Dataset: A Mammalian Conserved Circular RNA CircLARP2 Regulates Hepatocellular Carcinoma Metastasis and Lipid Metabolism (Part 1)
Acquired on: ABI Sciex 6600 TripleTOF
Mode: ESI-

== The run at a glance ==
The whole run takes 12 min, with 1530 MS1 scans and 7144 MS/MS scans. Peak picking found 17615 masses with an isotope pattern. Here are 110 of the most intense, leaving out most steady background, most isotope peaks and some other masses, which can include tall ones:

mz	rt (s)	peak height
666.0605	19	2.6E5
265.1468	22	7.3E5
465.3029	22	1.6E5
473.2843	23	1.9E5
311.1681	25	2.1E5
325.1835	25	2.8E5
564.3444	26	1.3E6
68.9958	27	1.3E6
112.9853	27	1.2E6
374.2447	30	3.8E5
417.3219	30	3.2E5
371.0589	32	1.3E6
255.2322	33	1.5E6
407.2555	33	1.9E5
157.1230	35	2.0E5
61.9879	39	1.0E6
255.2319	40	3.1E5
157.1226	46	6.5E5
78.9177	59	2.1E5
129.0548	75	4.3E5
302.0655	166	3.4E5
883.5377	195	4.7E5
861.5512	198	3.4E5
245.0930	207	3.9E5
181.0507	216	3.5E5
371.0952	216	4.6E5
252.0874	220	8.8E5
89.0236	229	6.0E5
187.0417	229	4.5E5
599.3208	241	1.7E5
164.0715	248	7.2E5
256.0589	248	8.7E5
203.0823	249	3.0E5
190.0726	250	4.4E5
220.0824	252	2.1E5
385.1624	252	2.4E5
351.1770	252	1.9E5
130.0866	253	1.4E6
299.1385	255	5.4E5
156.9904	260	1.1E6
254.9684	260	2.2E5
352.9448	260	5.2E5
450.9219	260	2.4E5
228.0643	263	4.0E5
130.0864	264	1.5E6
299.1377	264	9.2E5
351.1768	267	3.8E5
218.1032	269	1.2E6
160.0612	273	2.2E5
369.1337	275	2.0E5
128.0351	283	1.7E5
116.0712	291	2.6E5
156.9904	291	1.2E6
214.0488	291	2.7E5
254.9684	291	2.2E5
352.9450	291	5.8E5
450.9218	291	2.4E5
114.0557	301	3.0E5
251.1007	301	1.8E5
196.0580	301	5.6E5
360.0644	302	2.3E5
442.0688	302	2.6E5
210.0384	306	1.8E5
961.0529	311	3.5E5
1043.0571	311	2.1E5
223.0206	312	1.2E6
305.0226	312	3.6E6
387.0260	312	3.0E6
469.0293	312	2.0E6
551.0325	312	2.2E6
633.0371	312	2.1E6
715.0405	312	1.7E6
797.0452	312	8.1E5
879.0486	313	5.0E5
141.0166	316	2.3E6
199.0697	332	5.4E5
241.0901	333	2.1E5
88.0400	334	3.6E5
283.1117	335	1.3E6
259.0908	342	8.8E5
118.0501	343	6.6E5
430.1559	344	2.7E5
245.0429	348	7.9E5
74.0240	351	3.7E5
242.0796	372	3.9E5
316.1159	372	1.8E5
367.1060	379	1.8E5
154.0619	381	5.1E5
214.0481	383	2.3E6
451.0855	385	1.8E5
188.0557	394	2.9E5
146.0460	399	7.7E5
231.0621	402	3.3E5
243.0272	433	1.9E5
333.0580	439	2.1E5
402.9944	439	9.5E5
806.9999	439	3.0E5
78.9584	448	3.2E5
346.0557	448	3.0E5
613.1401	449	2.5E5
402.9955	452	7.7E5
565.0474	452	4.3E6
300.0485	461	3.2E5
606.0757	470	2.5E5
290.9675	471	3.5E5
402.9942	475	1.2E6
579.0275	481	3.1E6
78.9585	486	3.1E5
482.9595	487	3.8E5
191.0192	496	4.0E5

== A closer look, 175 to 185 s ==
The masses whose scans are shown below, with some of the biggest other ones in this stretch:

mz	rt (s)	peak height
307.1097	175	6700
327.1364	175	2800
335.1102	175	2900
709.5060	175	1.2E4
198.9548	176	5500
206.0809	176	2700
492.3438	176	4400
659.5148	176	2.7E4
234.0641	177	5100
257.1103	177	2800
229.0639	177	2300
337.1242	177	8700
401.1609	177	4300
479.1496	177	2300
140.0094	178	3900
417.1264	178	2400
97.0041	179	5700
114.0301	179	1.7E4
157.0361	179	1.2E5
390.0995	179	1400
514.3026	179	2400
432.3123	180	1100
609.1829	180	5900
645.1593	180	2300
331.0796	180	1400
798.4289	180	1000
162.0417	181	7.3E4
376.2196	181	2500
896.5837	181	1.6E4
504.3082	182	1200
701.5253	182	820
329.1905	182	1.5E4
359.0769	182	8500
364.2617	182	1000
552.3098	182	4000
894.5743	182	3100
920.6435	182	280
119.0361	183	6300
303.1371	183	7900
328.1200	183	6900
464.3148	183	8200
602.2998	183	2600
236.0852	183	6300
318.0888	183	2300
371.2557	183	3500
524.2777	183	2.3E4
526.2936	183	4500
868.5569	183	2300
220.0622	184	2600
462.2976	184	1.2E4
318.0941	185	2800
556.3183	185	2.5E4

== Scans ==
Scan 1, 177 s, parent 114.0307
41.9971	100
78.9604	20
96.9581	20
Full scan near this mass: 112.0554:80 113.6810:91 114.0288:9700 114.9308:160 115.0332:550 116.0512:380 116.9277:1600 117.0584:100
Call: Ion formula probably C3H4N3O2-.

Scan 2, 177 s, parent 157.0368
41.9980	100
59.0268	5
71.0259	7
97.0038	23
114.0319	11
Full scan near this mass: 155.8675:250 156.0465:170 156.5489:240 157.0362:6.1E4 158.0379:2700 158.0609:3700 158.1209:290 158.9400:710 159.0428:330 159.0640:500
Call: [M-H]-, C4H6N4O3, NC(=O)NC1NC(=O)NC1=O, Allantoin [level 2]. (Organoheterocyclic compounds > Azoles).
Peak assignments:
  114.0319 C3H4N3O2- loss of HNCO
  97.0038 C3HN2O2- loss of CH4N2O
  71.0259 C2H3N2O- loss of C2H2N2O2
  41.9980 CNO- cyanate

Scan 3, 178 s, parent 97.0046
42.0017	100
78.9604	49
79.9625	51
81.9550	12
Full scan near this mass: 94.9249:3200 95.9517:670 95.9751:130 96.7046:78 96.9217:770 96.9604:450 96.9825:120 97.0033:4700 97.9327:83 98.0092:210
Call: Elutes with scan 2, whose fragments include this mass, so it may be a piece formed before the scan. Without that clue: Reads as inorganic or metal-containing ion.

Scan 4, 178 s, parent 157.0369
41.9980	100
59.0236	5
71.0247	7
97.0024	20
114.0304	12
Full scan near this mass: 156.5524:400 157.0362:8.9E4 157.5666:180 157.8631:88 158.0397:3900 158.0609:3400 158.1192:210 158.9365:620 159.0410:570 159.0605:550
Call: Neutral formula C4H6N4O3 ([M-H]-); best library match Allantoin, SMILES NC(=O)NC1NC(=O)NC1=O.
Peak assignments:
  114.0304 C3H4N3O2- loss of HNCO
  71.0247 C2H3N2O- loss of C2H2N2O2
  41.9980 CNO- cyanate

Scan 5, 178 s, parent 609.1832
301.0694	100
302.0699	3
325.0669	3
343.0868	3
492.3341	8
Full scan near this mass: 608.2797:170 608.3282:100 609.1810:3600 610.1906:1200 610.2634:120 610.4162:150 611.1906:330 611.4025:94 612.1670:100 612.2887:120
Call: Ion C28H33O15-, likely [M-H]- of C28H34O15; structure open. Class: Flavonoids. A better scan would help confirm this.
Peak assignments:
  301.0694 C16H13O6-
Possible structures for C28H34O15 [M-H]- (probability):
  0.12 Neohesperidin, COc1ccc(C2CC(=O)c3c(O)cc(OC4OC(CO)C(O)C(O)C4OC4OC(C)C(O)C(O)C4O)cc3O2)cc1O
  0.03 COc1cc(O)cc(C2CC(=O)c3c(O)cc(OC4OC(CO)C(O)C(O)C4OC4OC(C)C(O)C(O)C4O)cc3O2)c1
  0.85 none of these

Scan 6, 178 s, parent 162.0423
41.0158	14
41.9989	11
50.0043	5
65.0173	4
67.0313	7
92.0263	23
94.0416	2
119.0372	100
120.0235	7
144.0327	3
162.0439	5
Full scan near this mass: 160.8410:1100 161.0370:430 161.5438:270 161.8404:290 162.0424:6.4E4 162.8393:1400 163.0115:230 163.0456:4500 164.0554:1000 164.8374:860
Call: [M-H]-, C6H5N5O, c1cnc2c(O)nc(=N)[nH]c2n1, Pterin [level 2]. Compound class: Pteridines and derivatives.
Peak assignments:
  162.0439 precursor
  119.0372 C5H3N4- loss of HNCO
  94.0416 C4H4N3- loss of C2N2O
  92.0263 C4H2N3- loss of C2H2N2O
  67.0313 C3H3N2- loss of C3HN3O
  50.0043 C3N- loss of C3H4N4O

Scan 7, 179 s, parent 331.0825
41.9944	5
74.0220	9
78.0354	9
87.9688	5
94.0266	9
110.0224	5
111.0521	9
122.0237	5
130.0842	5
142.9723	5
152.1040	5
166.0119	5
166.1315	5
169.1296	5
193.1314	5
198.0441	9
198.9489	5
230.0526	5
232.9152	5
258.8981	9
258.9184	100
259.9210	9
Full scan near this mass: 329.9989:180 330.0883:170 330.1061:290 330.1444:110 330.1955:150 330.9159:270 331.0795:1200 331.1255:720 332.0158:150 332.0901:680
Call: Ion formula probably C17H15O7-. Some main peaks are unassigned, so the spectrum may be mixed. The spectrum may be mixed.

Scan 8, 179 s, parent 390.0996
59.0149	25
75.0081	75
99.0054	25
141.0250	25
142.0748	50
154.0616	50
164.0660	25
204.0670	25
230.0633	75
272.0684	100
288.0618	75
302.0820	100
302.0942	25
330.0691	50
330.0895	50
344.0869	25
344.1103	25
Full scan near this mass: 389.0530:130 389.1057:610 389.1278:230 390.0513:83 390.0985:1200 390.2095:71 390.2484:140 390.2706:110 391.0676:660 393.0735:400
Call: Small ions: 75.0081 C2H3O3-, 59.0149 C2H3O2-. No confident formula. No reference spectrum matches.

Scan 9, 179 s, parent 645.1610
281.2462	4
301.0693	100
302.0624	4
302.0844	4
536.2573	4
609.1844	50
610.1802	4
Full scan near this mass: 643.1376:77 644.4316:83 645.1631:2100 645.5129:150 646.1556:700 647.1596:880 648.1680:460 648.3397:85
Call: Elutes with scan 5, and the two masses fit one molecule, C28H34O15, as [M-H]- there and [M+Cl]- here. Hesperidin, COc1ccc(C2CC(=O)c3c(O)cc(OC4OC(COC5OC(C)C(O)C(O)C5O)C(O)C(O)C4O)cc3O2)cc1O or a close isomer (C28H34O15, [M+Cl]-). Class: Flavonoids.
Peak assignments:
  609.1844 C28H33O15- loss of HCl
Possible structures for C28H34O15 [M+Cl]- (probability):
  0.22 Hesperidin, COc1ccc(C2CC(=O)c3c(O)cc(OC4OC(COC5OC(C)C(O)C(O)C5O)C(O)C(O)C4O)cc3O2)cc1O
  0.06 Clematin, COc1cc(C2CC(=O)c3c(O)cc(OC4OC(COC5OC(C)C(O)C(O)C5O)C(O)C(O)C4O)cc3O2)ccc1O
  0.72 none of these

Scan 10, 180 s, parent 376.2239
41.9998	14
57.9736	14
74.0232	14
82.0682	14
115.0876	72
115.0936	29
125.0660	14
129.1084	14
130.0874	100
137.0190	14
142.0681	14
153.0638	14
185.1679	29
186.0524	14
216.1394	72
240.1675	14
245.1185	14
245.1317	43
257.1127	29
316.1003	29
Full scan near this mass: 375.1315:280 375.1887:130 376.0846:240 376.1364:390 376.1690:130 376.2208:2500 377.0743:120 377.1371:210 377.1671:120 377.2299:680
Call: Ion formula probably C20H30N3O4-.
Peak assignments:
  245.1317 C19H17-
  245.1185 C15H17O3- loss of C5H13N3O
  216.1394 C14H18NO- loss of C6H12N2O3
  186.0524 C6H8N3O4- loss of C14H22
  130.0874 C6H12NO2-
  115.0876 C5H11N2O-
  41.9998 CNO-
Possible structures for C20H31N3O4 [M-H]- (probability):
  0.16 Val-Phe-Ile, CCC(C)C(NC(=O)C(Cc1ccccc1)NC(=O)C(N)C(C)C)C(=O)O
  0.11 Phe-Val-Leu, CC(C)CC(NC(=O)C(NC(=O)C(N)Cc1ccccc1)C(C)C)C(=O)O
  0.10 Val-Phe-Leu, CC(C)CC(NC(=O)C(Cc1ccccc1)NC(=O)C(N)C(C)C)C(=O)O
  0.63 none of these

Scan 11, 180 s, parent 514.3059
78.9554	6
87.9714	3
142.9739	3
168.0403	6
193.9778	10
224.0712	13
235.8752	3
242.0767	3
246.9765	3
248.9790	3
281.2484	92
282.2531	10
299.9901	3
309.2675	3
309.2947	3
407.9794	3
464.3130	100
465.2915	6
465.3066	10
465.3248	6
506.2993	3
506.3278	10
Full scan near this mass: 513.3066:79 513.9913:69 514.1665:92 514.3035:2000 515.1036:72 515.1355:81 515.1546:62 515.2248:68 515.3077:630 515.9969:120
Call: Ion formula probably C24H50ClNO6P-. A better scan would help confirm this.
Peak assignments:
  281.2484 C18H33O2-
  193.9778 C5H6ClNO3P-

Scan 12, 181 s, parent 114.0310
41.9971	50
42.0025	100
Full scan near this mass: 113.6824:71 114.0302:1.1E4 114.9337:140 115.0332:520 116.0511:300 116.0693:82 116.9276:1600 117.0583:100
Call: Appears at about the same time as scan 4, whose fragments include this mass, so it may be a piece formed before the scan. From this scan alone: Composition C3H4N3O2-; not identified further. A better scan would help confirm this. Some main peaks are unassigned, so the spectrum may be mixed.

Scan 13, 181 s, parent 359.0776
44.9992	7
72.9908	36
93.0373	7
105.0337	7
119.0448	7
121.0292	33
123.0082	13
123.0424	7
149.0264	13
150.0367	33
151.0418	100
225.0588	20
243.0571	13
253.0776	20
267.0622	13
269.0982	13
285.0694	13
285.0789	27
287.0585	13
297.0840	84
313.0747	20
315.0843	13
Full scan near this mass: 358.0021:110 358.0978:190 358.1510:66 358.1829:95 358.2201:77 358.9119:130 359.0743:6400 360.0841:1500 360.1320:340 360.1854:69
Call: Composition C18H15O8-; not identified further. A better scan would help confirm this. Some main peaks are unassigned, so the spectrum may be mixed.

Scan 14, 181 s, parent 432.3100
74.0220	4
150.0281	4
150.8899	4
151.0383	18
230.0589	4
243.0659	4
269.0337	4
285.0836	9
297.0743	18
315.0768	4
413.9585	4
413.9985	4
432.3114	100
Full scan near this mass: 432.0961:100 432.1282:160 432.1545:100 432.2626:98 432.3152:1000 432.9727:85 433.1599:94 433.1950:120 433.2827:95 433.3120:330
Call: Ion formula probably C26H42NO4-. A better scan would help confirm this.

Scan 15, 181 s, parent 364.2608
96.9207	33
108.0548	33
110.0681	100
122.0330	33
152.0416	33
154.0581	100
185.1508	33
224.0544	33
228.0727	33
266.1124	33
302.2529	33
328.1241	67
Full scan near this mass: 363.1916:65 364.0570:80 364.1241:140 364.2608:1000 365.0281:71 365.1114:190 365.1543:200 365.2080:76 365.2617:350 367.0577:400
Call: Ion formula probably C20H34N3O3-. Some main peaks are unassigned, so the spectrum may be mixed.

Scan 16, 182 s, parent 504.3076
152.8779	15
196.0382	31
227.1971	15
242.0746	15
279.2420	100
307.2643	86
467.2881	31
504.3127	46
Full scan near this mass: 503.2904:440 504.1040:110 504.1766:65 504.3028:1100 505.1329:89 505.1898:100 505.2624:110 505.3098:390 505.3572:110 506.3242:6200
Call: Level 3: LPE 20:2 | C25H48NO7P | [M-H]-. The chain is known only by its carbons and double bonds.
Peak assignments:
  504.3127 precursor
  307.2643 C20H35O2- loss of C5H12NO5P
  196.0382 C5H11NO5P-

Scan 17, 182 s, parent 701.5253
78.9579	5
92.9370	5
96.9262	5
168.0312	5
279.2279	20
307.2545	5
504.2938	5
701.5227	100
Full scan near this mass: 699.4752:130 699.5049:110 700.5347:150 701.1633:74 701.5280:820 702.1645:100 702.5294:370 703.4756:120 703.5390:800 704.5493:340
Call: Candidate ion formulas, none certain: C38H74N2O7P- 0.11. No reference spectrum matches.

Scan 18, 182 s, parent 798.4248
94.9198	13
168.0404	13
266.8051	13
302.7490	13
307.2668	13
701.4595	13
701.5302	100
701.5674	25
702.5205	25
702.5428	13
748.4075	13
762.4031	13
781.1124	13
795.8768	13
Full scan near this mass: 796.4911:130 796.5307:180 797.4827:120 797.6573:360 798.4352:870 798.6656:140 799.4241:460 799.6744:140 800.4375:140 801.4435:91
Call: Losses from the precursor: 2 H2O to 762.4031. Small ions: 168.0404 C6H6N3O3-. No confident formula. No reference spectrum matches.

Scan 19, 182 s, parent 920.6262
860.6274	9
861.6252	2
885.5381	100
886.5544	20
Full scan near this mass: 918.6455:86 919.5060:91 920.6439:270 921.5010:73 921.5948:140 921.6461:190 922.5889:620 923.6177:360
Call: Ion formula probably C48H90NO15-. Another ion of the same compound would help confirm this. Some main peaks are unassigned, so the spectrum may be mixed.

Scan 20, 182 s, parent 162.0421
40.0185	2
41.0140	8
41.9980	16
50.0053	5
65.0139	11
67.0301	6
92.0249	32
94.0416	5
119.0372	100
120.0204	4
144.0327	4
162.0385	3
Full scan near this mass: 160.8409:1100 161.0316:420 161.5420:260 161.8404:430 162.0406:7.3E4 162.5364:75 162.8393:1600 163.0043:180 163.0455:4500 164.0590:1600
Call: Putatively Pterin (C6H5N5O, [M-H]-): N=c1nc(O)c2nccnc2[nH]1.
Peak assignments:
  119.0372 C5H3N4- loss of HNCO
  94.0416 C4H4N3- loss of C2N2O
  92.0249 C4H2N3- loss of C2H2N2O
  67.0301 C3H3N2- loss of C3HN3O
  65.0139 C3HN2- loss of C3H3N3O

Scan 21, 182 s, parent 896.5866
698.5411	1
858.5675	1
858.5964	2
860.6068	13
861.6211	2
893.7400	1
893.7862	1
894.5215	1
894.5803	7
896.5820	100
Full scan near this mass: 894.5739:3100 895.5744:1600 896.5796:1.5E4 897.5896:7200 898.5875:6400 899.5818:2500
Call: Tentatively the lipid Hex2Cer 34:1;O2 (C46H87NO13, [M+Cl]-). Another ion of the same compound would help confirm this.
Peak assignments:
  861.6211 C46H87NO13-•
  860.6068 C46H86NO13- loss of HCl
  858.5675 C43H85ClNO13- loss of C3H2

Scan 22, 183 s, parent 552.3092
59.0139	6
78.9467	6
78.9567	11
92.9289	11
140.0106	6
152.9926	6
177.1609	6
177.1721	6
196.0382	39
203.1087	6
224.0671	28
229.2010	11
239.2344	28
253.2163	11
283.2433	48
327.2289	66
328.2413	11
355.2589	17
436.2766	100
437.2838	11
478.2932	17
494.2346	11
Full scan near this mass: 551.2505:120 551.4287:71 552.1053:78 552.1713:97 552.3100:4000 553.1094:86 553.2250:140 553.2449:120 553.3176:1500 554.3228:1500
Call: Candidate ion formulas, none certain: C29H47NO7P- 0.79. Top candidate: [M-H]- of C29H48NO7P. Assuming C29H47NO7P-: peaks explained: 494.2346 C25H37NO7P-, 437.2838 C25H42O4P-, 355.2589 C17H40O5P-, 327.2289 C15H36O5P-, 283.2433 C21H31-, 253.2163 C16H29O2-, 203.1087 C13H15O2-, 196.0382 C5H11NO5P-, 140.0106 C2H7NO4P-, 59.0139 C2H3O2-. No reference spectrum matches.

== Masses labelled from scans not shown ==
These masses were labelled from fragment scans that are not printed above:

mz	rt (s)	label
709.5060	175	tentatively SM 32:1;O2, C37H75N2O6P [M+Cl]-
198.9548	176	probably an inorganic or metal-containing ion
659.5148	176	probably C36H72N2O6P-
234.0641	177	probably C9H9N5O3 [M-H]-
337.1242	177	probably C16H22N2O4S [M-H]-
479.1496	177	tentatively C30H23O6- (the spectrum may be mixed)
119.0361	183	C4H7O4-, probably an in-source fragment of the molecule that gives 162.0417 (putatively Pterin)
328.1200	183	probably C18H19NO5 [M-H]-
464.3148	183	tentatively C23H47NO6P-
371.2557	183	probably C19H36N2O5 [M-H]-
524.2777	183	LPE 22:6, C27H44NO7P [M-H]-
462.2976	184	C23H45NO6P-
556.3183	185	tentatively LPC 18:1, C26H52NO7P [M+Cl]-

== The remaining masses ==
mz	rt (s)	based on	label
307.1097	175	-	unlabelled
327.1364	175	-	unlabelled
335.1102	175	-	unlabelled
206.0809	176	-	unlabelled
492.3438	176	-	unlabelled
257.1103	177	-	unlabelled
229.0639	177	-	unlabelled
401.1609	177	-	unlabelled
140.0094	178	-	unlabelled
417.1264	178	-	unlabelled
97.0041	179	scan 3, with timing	probably an in-source fragment of the molecule that gives 157.0361 (putatively Allantoin)
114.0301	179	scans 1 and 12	tentatively C3H4N3O2-
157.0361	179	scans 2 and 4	putatively Allantoin, C4H6N4O3 [M-H]-
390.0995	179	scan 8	unlabelled
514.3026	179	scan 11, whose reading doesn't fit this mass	unlabelled
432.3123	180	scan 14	tentatively C26H42NO4-
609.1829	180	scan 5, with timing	probably [M-H]- of the molecule that gives 645.1593 (Hesperidin or an isomer)
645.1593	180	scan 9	Hesperidin or an isomer, C28H34O15 [M+Cl]-
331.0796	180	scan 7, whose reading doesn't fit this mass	unlabelled
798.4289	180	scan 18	unlabelled
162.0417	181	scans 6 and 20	putatively Pterin, C6H5N5O [M-H]-
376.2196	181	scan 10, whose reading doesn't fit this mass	unlabelled
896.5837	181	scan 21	tentatively Hex2Cer 34:1;O2, C46H87NO13 [M+Cl]-
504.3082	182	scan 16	LPE 20:2, C25H48NO7P [M-H]-
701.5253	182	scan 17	unlabelled
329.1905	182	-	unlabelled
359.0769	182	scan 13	probably C18H15O8- (the spectrum may be mixed)
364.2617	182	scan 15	tentatively C20H34N3O3- (the spectrum may be mixed)
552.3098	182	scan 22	unlabelled
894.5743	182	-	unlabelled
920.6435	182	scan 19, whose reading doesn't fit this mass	unlabelled
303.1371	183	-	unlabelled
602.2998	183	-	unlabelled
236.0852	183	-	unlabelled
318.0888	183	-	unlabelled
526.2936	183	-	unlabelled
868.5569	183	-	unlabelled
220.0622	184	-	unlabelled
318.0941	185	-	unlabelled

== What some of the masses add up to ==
- At 179 s, 2 masses probably come from one molecule, putatively Allantoin (C4H6N4O3): 157.0361 [M-H]- and 97.0041 fragment.
- At 180 s, 2 masses probably come from one molecule, Hesperidin or an isomer (C28H34O15): 645.1593 [M+Cl]- and 609.1829 [M-H]-.
- At 181 s, 2 masses probably come from one molecule, putatively Pterin (C6H5N5O): 162.0417 [M-H]- and 119.0361 fragment.